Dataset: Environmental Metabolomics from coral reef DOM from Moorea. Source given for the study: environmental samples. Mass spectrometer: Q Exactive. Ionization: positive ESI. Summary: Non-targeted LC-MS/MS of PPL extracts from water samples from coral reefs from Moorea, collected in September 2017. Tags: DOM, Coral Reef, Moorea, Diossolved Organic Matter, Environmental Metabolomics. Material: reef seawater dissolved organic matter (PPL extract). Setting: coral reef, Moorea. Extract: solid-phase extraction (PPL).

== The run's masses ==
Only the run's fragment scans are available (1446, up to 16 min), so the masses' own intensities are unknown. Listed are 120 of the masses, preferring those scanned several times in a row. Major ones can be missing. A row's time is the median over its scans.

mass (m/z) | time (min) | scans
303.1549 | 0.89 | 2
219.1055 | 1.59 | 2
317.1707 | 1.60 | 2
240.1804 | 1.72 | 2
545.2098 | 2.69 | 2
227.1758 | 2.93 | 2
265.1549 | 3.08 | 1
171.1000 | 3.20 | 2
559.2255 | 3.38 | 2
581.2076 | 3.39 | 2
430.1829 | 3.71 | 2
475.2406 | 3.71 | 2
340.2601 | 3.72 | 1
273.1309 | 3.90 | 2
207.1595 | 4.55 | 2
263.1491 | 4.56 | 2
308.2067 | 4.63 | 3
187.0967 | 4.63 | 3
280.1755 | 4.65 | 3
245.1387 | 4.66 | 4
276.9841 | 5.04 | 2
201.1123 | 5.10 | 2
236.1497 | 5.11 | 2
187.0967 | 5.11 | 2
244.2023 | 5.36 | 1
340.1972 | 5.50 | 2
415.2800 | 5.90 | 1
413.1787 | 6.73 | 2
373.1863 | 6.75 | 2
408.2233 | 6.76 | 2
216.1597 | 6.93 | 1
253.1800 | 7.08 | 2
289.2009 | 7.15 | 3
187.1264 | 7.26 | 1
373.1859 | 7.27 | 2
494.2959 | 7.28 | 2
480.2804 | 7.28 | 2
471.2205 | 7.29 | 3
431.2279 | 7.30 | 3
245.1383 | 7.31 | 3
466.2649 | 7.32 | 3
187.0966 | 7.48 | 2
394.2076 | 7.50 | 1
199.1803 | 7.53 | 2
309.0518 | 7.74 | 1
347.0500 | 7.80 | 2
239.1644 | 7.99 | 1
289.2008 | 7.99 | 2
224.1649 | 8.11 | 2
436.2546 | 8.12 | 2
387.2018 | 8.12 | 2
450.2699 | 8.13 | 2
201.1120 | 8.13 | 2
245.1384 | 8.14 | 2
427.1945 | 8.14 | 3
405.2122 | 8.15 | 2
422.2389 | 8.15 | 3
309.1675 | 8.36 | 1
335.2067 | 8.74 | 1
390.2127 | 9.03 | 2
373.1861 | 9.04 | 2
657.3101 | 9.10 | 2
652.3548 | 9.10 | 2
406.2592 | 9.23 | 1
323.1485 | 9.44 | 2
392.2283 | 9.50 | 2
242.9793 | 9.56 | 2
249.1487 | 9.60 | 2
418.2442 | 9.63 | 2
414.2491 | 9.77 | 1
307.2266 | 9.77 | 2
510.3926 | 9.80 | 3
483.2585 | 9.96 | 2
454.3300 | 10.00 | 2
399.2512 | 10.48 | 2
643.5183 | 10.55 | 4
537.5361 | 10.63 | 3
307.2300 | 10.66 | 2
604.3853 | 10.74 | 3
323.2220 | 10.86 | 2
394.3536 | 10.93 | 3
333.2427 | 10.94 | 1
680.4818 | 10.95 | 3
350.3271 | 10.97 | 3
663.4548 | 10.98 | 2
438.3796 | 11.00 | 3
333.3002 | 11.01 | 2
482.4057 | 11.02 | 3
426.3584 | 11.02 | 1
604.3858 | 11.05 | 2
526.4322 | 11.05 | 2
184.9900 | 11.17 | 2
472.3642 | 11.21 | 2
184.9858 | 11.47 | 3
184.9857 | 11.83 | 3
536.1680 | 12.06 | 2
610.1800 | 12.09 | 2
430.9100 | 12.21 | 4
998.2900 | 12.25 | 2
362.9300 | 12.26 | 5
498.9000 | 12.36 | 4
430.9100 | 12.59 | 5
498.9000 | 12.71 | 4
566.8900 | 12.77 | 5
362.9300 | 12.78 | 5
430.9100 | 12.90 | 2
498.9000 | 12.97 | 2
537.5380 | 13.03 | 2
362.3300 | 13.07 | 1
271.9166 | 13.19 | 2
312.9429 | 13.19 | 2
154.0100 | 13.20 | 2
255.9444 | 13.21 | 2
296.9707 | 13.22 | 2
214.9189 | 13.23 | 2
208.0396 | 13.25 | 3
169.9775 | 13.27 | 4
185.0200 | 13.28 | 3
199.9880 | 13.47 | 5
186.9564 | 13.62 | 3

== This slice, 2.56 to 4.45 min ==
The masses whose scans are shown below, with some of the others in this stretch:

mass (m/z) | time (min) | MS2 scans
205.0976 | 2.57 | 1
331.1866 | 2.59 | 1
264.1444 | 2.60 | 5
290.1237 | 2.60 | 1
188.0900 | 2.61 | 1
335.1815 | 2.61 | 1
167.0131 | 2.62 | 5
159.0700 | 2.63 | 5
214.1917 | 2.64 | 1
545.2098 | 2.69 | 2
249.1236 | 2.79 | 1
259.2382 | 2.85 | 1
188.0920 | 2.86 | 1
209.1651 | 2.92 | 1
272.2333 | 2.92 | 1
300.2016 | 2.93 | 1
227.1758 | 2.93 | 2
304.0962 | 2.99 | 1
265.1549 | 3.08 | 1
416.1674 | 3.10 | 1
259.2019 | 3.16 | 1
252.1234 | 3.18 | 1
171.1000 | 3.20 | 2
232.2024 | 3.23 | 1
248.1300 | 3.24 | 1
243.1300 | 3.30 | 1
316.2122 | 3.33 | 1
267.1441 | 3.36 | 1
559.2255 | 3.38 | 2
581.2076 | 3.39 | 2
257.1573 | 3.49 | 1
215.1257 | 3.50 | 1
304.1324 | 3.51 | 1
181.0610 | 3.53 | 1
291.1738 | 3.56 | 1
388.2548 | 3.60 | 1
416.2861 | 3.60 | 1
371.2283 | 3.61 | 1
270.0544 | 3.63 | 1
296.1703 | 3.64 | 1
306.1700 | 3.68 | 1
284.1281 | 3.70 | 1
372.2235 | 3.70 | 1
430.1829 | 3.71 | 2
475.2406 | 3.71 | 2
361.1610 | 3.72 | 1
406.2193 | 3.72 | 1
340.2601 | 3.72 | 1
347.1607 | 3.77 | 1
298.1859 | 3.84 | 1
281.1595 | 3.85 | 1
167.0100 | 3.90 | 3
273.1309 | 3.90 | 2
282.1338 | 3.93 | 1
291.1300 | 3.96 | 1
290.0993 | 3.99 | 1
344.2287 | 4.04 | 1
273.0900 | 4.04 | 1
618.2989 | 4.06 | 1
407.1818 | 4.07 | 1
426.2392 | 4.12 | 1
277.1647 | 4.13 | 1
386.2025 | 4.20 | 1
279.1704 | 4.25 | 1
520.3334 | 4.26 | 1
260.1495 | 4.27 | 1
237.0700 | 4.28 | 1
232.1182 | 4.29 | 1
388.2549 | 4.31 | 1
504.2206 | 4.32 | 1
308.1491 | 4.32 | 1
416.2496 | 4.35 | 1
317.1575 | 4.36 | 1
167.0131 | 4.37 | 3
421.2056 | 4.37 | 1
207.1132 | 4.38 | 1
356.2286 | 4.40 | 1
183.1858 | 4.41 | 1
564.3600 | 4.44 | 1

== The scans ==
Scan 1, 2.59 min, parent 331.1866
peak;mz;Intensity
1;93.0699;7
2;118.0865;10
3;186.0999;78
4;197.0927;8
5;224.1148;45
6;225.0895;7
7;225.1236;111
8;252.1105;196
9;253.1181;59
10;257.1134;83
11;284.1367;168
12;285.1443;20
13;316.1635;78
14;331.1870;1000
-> C15H27N2O6+; most likely C15H26N2O6 as [M+H]+. No structure assigned. Likely class: Carboxylic acids and derivatives.
Candidates for C15H26N2O6 [M+H]+, with the chance of each:
- CN=C1CC(O)(CO)CC(NC(C(=O)OC)C(C)OC)=C1OC (in silico), p=11%
- none of these, p=89%
Peak assignments:
- m/z 331.1870 C15H27N2O6+ precursor
- m/z 316.1635 C14H24N2O6+•
- m/z 285.1443 C13H21N2O5+
- m/z 284.1367 C13H20N2O5+•
- m/z 257.1134 C11H17N2O5+
- m/z 253.1181 C12H17N2O4+
- m/z 252.1105 C12H16N2O4+•
- m/z 225.1236 C11H17N2O3+
- m/z 197.0927 C9H13N2O3+
- m/z 118.0865 C5H12NO2+

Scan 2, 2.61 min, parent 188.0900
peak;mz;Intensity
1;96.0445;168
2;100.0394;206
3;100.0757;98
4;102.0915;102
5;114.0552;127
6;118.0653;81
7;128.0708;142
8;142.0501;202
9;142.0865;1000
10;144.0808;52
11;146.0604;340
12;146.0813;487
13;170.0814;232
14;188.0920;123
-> C8H14NO4+; most likely C8H13NO4 as [M+H]+. No structure assigned.
Peak assignments:
- m/z 188.0920 C8H14NO4+ precursor
- m/z 170.0814 C8H12NO3+
- m/z 146.0813 C6H12NO3+
- m/z 142.0865 C7H12NO2+
- m/z 142.0501 C6H8NO3+
- m/z 128.0708 C6H10NO2+
- m/z 114.0552 C5H8NO2+
- m/z 102.0915 C5H12NO+
- m/z 100.0757 C5H10NO+
- m/z 100.0394 C4H6NO2+
- m/z 96.0445 C5H6NO+

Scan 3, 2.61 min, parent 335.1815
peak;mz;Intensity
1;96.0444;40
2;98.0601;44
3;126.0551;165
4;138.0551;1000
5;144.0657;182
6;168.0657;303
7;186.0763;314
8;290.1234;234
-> Ion formula probably C14H27N2O7+. Likely class: Organooxygen compounds.
Peak assignments:
- m/z 290.1234 C12H20NO7+
- m/z 186.0763 C8H12NO4+
- m/z 168.0657 C8H10NO3+
- m/z 144.0657 C6H10NO3+
- m/z 138.0551 C7H8NO2+
- m/z 126.0551 C6H8NO2+
- m/z 98.0601 C5H8NO+

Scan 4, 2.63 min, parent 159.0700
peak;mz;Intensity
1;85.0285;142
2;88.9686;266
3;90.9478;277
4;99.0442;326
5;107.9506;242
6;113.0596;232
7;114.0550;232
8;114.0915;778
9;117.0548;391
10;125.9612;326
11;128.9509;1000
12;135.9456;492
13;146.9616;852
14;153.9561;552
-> Reads as inorganic or metal-containing ion. This scan alone may not settle the call.

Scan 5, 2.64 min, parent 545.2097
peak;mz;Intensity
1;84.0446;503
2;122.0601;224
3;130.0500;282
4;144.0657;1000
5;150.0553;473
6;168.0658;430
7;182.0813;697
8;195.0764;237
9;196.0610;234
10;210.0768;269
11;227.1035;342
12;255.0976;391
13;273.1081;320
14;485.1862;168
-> Ion formula probably C22H33N4O12+.
Peak assignments:
- m/z 273.1081 C11H17N2O6+
- m/z 255.0976 C11H15N2O5+
- m/z 227.1035 C10H15N2O4+
- m/z 210.0768 C10H12NO4+
- m/z 196.0610 C9H10NO4+
- m/z 195.0764 C9H11N2O3+
- m/z 182.0813 C9H12NO3+
- m/z 168.0658 C8H10NO3+
- m/z 150.0553 C8H8NO2+
- m/z 144.0657 C6H10NO3+
- m/z 130.0500 C5H8NO3+
- m/z 122.0601 C7H8NO+
- m/z 84.0446 C4H6NO+

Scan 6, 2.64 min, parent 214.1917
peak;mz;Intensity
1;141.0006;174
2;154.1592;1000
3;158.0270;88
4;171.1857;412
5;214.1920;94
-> Ion formula probably C11H24N3O+.
Peak assignments:
- m/z 214.1920 C11H24N3O+ precursor
- m/z 171.1857 C10H23N2+
- m/z 154.1592 C10H20N+

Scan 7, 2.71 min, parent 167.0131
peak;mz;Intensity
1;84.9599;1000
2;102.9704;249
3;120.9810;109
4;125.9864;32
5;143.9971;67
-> Reads as inorganic or metal-containing ion.

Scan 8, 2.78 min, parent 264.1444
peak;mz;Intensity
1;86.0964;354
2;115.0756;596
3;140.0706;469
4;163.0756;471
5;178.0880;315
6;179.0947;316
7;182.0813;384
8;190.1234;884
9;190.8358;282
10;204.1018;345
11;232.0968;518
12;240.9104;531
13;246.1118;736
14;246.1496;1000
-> Ion formula probably C11H22NO6+. Another ion of the same compound would help confirm this.

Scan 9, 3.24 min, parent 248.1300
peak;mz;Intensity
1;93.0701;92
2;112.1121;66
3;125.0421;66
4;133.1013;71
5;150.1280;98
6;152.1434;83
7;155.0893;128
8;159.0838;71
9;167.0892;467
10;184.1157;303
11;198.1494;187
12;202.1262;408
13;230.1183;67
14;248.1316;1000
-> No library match. No confident formula. Losses from the precursor: H2O to 230.1183. Low-mass fragments fit 152.1434 C10H18N+, 150.1280 C10H16N+, 133.1013 C10H13+, 112.1121 C7H14N+, 93.0701 C7H9+.

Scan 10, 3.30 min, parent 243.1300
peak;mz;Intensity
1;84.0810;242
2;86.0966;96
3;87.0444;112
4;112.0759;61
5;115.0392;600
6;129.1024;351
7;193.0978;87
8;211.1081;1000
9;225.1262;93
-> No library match. No confident formula. Low-mass fragments fit 129.1024 C6H13N2O+, 87.0444 C4H7O2+, 86.0966 C5H12N+, 84.0810 C5H10N+.

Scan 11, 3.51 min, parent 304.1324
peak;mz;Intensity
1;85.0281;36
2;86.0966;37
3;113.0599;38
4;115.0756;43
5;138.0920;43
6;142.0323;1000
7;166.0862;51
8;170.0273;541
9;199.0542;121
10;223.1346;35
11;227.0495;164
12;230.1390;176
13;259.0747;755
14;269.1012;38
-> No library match. Formula candidates: C12H22N3O4S+, score 0.50. Losses from the precursor: C2H7N to 259.0747.

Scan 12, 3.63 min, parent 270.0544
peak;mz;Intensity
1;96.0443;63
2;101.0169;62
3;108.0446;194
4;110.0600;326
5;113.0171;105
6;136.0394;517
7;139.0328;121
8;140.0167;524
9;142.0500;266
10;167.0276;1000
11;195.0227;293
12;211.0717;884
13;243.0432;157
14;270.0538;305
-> C10H12N3O4S+; most likely C10H11N3O4S as [M+H]+. No structure assigned. Likely class: Carboxylic acids and derivatives.
Peak assignments:
- m/z 270.0538 C10H12N3O4S+ precursor
- m/z 243.0432 C9H11N2O4S+
- m/z 211.0717 C9H11N2O4+
- m/z 195.0227 C8H7N2O2S+
- m/z 167.0276 C7H7N2OS+
- m/z 142.0500 C6H8NO3+
- m/z 140.0167 C6H6NOS+
- m/z 139.0328 C6H7N2S+
- m/z 136.0394 C7H6NO2+
- m/z 113.0171 C4H5N2S+
- m/z 110.0600 C6H8NO+
- m/z 108.0446 C6H6NO+
- m/z 101.0169 C3H5N2S+
- m/z 96.0443 C5H6NO+

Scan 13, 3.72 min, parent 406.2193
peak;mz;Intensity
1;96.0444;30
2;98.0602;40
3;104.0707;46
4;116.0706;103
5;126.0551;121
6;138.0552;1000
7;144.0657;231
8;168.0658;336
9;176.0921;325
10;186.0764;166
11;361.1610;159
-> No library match. No confident formula. Losses from the precursor: C2H7N to 361.1610. Low-mass fragments fit 168.0658 C8H10NO3+, 144.0657 C6H10NO3+, 138.0552 C7H8NO2+, 126.0551 C6H8NO2+, 116.0706 C5H10NO2+.

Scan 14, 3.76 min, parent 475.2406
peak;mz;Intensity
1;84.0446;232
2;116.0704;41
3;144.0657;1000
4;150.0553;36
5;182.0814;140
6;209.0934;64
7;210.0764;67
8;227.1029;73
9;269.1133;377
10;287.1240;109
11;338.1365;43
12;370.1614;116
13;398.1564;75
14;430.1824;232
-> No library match. Formula candidates: C20H35N4O9+, score 0.35. Losses from the precursor: C2H7N to 430.1824. Low-mass fragments fit 144.0657 C6H10NO3+, 84.0446 C4H6NO+.

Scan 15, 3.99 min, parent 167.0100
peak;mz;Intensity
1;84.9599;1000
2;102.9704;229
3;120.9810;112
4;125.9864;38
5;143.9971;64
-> Reads as calcium adduct ion (CaC3H8N2O2Na+).

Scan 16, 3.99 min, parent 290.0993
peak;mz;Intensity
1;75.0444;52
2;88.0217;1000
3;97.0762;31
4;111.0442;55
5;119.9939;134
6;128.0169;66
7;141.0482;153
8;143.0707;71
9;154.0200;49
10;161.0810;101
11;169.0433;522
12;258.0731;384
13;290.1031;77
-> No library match. Formula candidates: C11H20N3O2S2+, score 0.68. The first would be C11H19N3O2S2 as [M+H]+. If C11H20N3O2S2+: assigned product ions: 258.0731 C10H16N3OS2+, 169.0433 C7H9N2OS+, 141.0482 C6H9N2S+, 128.0169 C5H6NOS+, 119.9939 C3H6NS2+, 111.0442 C6H7O2+, 88.0217 C3H6NS+, 75.0444 C3H7O2+. Losses from the precursor: CH4O to 258.0731.

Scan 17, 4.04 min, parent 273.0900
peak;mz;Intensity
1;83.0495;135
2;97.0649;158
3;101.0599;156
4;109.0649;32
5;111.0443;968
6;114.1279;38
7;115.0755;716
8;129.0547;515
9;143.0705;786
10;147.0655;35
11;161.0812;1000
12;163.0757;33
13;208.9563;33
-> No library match. Formula candidates: C11H17N2O4S+, score 0.16; C12H18O5P+, score 0.08. Low-mass fragments fit 161.0812 C7H13O4+, 143.0705 C7H11O3+, 129.0547 C6H9O3+, 115.0755 C6H11O2+, 111.0443 C6H7O2+, 101.0599 C5H9O2+, 97.0649 C6H9O+, 83.0495 C5H7O+.

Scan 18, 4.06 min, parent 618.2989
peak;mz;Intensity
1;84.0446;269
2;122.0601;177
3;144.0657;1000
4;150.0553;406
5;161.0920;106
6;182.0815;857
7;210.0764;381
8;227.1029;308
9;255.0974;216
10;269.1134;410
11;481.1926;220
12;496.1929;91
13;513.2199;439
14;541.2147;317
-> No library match. Formula candidates: C26H44N5O12+, score 0.09. Low-mass fragments fit 161.0920 C6H13N2O3+, 144.0657 C6H10NO3+, 122.0601 C7H8NO+, 84.0446 C4H6NO+.

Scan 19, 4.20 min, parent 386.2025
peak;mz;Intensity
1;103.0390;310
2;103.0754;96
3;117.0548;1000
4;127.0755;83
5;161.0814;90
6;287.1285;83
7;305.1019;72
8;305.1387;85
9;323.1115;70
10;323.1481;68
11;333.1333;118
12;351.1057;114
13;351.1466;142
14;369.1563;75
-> Tentatively COC(=O)COCCOCCOCCOCCOCCOCC(=O)O or a related isomer (C15H28O10, [M+NH4]+).
Candidates for C15H28O10 [M+NH4]+, with the chance of each:
- COC(=O)COCCOCCOCCOCCOCCOCC(=O)O, p=25%
- none of these, p=75%
Peak assignments:
- m/z 161.0814 C7H13O4+
- m/z 127.0755 C7H11O2+
- m/z 117.0548 C5H9O3+
- m/z 103.0754 C5H11O2+
- m/z 103.0390 C4H7O3+

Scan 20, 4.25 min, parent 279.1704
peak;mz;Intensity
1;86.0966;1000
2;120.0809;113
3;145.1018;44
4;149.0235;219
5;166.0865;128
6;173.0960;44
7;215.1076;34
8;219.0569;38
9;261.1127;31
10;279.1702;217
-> Tentatively H-Leu-Phe-OH, CC(C)CC(N)C(=O)NC(Cc1ccccc1)C(=O)O or a related isomer (C15H22N2O3, [M+H]+). Likely class: Carboxylic acids and derivatives.
Candidates for C15H22N2O3 [M+H]+, with the chance of each:
- H-Leu-Phe-OH, CC(C)CC(N)C(=O)NC(Cc1ccccc1)C(=O)O, p=22%
- H-Ile-Phe, CCC(C)C(N)C(=O)NC(Cc1ccccc1)C(=O)O, p=7%
- none of these, p=71%
Peak assignments:
- m/z 279.1702 C15H23N2O3+ precursor
- m/z 173.0960 C12H13O+
- m/z 166.0865 C9H12NO2+
- m/z 149.0235 C8H5O3+
- m/z 145.1018 C11H13+
- m/z 120.0809 C8H10N+
- m/z 86.0966 C5H12N+

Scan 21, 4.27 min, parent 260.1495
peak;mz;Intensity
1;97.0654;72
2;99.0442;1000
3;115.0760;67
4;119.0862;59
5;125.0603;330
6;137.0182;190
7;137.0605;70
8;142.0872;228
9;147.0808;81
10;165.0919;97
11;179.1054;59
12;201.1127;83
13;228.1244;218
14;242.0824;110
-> C12H22NO5+; most likely C12H21NO5 as [M+H]+. No structure assigned.
Peak assignments:
- m/z 201.1127 C10H17O4+
- m/z 165.0919 C10H13O2+
- m/z 147.0808 C10H11O+
- m/z 142.0872 C7H12NO2+
- m/z 137.0605 C8H9O2+
- m/z 125.0603 C7H9O2+
- m/z 119.0862 C9H11+
- m/z 115.0760 C6H11O2+
- m/z 99.0442 C5H7O2+
- m/z 97.0654 C6H9O+

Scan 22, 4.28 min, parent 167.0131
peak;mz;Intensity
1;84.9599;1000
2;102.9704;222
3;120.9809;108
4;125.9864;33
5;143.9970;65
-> Reads as inorganic or metal-containing ion.

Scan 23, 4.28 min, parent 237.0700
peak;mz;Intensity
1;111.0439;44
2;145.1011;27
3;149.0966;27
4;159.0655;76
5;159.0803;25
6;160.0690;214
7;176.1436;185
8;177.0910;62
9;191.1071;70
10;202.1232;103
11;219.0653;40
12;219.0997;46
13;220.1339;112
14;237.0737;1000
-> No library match. No confident formula. Low-mass fragments fit 149.0966 C10H13O+, 145.1011 C11H13+, 111.0439 C6H7O2+.

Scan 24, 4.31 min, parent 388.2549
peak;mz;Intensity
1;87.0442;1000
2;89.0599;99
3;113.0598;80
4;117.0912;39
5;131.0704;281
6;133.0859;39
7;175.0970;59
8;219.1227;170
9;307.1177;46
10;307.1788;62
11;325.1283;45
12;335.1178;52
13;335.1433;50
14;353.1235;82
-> [M+NH4]+ of C16H34O9; best candidate, uncertain: Octaethylene glycol, OCCOCCOCCOCCOCCOCCOCCOCCO.
Candidates for C16H34O9 [M+NH4]+, with the chance of each:
- Octaethylene glycol, OCCOCCOCCOCCOCCOCCOCCOCCO, p=56%
- none of these, p=44%
Peak assignments:
- m/z 175.0970 C8H15O4+
- m/z 131.0704 C6H11O3+
- m/z 113.0598 C6H9O2+
- m/z 89.0599 C4H9O2+
- m/z 87.0442 C4H7O2+

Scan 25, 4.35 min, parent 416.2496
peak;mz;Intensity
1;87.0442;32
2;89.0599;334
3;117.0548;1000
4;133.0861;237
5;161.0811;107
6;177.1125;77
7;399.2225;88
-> Tentatively COC(=O)COCCOCCOCCOCCOCCOCCOCCO or a related isomer (C17H34O10, [M+NH4]+). Likely class: Carboxylic acids and derivatives.
Candidates for C17H34O10 [M+NH4]+, with the chance of each:
- COC(=O)COCCOCCOCCOCCOCCOCCOCCO, p=38%
- none of these, p=62%
Peak assignments:
- m/z 399.2225 C17H35O10+
- m/z 177.1125 C8H17O4+
- m/z 161.0811 C7H13O4+
- m/z 133.0861 C6H13O3+
- m/z 117.0548 C5H9O3+
- m/z 89.0599 C4H9O2+

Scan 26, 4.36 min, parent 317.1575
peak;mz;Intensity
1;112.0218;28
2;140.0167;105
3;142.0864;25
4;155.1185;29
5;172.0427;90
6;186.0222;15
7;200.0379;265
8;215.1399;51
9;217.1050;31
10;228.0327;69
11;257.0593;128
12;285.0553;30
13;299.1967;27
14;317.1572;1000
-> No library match. No confident formula. Low-mass fragments fit 155.1185 C8H15N2O+, 142.0864 C7H12NO2+.

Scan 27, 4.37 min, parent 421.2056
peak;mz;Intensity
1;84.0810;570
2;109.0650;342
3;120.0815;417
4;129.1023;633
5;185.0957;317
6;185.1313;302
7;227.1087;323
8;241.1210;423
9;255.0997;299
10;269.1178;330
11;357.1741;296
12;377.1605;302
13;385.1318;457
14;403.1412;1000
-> Elutes with scan 25, and the two masses fit one molecule, C17H34O10, as [M+NH4]+ there and [M+Na]+ here. Going by this scan only: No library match. No confident formula. Low-mass fragments fit 129.1023 C6H13N2O+, 120.0815 C8H10N+, 109.0650 C7H9O+, 84.0810 C5H10N+.

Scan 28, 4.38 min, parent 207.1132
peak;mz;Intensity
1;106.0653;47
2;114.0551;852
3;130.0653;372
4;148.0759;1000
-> [M+H]+ of C11H14N2O2; best candidate, uncertain: N-Acetylkynuramine, CC(=O)NCCC(=O)c1ccccc1N.
Candidates for C11H14N2O2 [M+H]+, with the chance of each:
- N-Acetylkynuramine, CC(=O)NCCC(=O)c1ccccc1N, p=66%
- none of these, p=34%
Peak assignments:
- m/z 148.0759 C9H10NO+
- m/z 130.0653 C9H8N+
- m/z 114.0551 C5H8NO2+
- m/z 106.0653 C7H8N+

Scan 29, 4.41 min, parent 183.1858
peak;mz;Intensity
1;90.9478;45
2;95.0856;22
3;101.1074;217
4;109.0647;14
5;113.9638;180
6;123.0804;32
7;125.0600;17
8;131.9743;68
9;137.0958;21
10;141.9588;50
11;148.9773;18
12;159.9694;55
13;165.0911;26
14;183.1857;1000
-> Ion formula probably C11H23N2+. This scan alone may not settle the call.

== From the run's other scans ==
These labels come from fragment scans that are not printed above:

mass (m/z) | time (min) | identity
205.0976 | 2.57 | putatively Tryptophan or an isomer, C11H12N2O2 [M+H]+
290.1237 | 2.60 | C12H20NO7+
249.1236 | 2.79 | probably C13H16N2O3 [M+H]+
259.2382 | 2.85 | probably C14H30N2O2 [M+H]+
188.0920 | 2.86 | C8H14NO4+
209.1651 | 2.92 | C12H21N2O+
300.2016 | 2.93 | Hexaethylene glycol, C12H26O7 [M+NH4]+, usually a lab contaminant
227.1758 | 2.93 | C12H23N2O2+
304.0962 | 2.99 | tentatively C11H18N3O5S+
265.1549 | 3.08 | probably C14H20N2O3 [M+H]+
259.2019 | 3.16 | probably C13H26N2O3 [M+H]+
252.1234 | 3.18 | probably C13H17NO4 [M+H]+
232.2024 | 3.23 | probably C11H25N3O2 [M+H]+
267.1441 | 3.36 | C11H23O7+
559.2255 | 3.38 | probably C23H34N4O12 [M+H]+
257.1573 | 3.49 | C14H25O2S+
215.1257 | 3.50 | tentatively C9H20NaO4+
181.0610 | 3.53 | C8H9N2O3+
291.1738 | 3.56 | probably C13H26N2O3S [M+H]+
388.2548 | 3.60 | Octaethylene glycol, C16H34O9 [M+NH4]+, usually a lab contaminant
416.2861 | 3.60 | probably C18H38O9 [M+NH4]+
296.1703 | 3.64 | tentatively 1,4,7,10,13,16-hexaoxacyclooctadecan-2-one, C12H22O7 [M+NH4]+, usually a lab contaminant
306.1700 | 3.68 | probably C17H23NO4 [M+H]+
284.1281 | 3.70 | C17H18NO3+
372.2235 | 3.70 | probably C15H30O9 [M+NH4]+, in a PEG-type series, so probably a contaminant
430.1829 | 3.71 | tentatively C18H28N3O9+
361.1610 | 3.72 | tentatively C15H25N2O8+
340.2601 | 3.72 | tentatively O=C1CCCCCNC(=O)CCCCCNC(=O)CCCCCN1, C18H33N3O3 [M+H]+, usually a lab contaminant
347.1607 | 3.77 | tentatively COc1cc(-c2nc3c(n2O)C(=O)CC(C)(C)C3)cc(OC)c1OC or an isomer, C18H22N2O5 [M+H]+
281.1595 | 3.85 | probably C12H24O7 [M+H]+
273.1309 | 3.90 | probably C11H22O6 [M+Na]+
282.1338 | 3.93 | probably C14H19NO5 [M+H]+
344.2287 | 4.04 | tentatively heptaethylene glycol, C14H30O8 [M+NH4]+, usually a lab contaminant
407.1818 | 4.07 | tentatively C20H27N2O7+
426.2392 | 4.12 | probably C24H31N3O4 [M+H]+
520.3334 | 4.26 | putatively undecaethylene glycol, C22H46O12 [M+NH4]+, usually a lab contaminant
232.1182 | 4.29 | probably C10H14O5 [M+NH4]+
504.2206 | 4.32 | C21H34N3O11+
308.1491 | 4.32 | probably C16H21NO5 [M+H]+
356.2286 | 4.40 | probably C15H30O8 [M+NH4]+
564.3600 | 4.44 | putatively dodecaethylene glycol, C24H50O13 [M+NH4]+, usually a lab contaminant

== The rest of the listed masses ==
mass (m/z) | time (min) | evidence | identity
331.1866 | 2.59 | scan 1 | probably C15H26N2O6 [M+H]+
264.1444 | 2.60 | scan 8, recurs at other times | tentatively C11H22NO6+ (perhaps background, or a peak's tail)
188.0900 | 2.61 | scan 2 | probably C8H13NO4 [M+H]+
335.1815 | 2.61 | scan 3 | tentatively C14H27N2O7+
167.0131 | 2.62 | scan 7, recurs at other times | probably an inorganic or metal-containing ion (perhaps background, or a peak's tail)
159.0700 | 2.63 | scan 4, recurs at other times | probably an inorganic or metal-containing ion (perhaps background, or a peak's tail)
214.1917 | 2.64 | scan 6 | tentatively C11H24N3O+
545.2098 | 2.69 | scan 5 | tentatively C22H33N4O12+
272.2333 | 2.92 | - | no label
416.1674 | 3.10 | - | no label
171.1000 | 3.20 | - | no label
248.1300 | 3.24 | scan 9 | no label
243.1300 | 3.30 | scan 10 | no label
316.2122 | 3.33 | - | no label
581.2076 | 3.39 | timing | probably [M+Na]+ of the molecule that gives 559.2255 (C23H34N4O12)
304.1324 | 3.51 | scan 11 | no label
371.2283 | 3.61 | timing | probably [M+H]+ of the molecule that gives 388.2548 (Octaethylene glycol), usually a lab contaminant
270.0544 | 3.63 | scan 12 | probably C10H11N3O4S [M+H]+
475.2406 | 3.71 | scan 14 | no label
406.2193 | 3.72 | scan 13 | no label
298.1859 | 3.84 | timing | probably [M+NH4]+ of the molecule that gives 281.1595 (C12H24O7)
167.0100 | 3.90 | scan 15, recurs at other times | probably a calcium adduct ion (perhaps background, or a peak's tail)
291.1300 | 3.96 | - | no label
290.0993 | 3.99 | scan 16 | no label
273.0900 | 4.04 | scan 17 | no label
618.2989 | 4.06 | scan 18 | no label
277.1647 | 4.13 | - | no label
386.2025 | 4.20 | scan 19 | tentatively COC(=O)COCCOCCOCCOCCOCCOCC(=O)O or an isomer, C15H28O10 [M+NH4]+, usually a lab contaminant
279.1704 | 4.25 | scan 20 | tentatively H-Leu-Phe-OH or an isomer, C15H22N2O3 [M+H]+
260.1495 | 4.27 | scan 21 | probably C12H21NO5 [M+H]+
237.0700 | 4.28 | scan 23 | no label
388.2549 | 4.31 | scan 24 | tentatively Octaethylene glycol, C16H34O9 [M+NH4]+, usually a lab contaminant
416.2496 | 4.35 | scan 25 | tentatively COC(=O)COCCOCCOCCOCCOCCOCCOCCO or an isomer, C17H34O10 [M+NH4]+, usually a lab contaminant
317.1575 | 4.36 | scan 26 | no label
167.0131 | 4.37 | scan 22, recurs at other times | probably an inorganic or metal-containing ion (perhaps background, or a peak's tail)
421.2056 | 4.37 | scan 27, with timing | probably [M+Na]+ of the molecule that gives 416.2496 (tentatively COC(=O)COCCOCCOCCOCCOCCOCCOCCO or an isomer), usually a lab contaminant
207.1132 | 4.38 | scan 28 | tentatively N-Acetylkynuramine, C11H14N2O2 [M+H]+
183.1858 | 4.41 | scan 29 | tentatively C11H23N2+

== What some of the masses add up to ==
- At 3.38 min, 2 masses probably come from one molecule, C23H34N4O12: 559.2255 [M+H]+ and 581.2076 [M+Na]+.
- At 3.60 min, 2 masses probably come from one molecule, Octaethylene glycol (C16H34O9), usually a lab contaminant: 388.2548 [M+NH4]+ and 371.2283 [M+H]+.
- At 3.85 min, 2 masses probably come from one molecule, C12H24O7: 281.1595 [M+H]+ and 298.1859 [M+NH4]+.
- At 4.35 min, 2 masses probably come from one molecule, tentatively COC(=O)COCCOCCOCCOCCOCCOCCOCCO or an isomer (C17H34O10), usually a lab contaminant: 416.2496 [M+NH4]+ and 421.2056 [M+Na]+.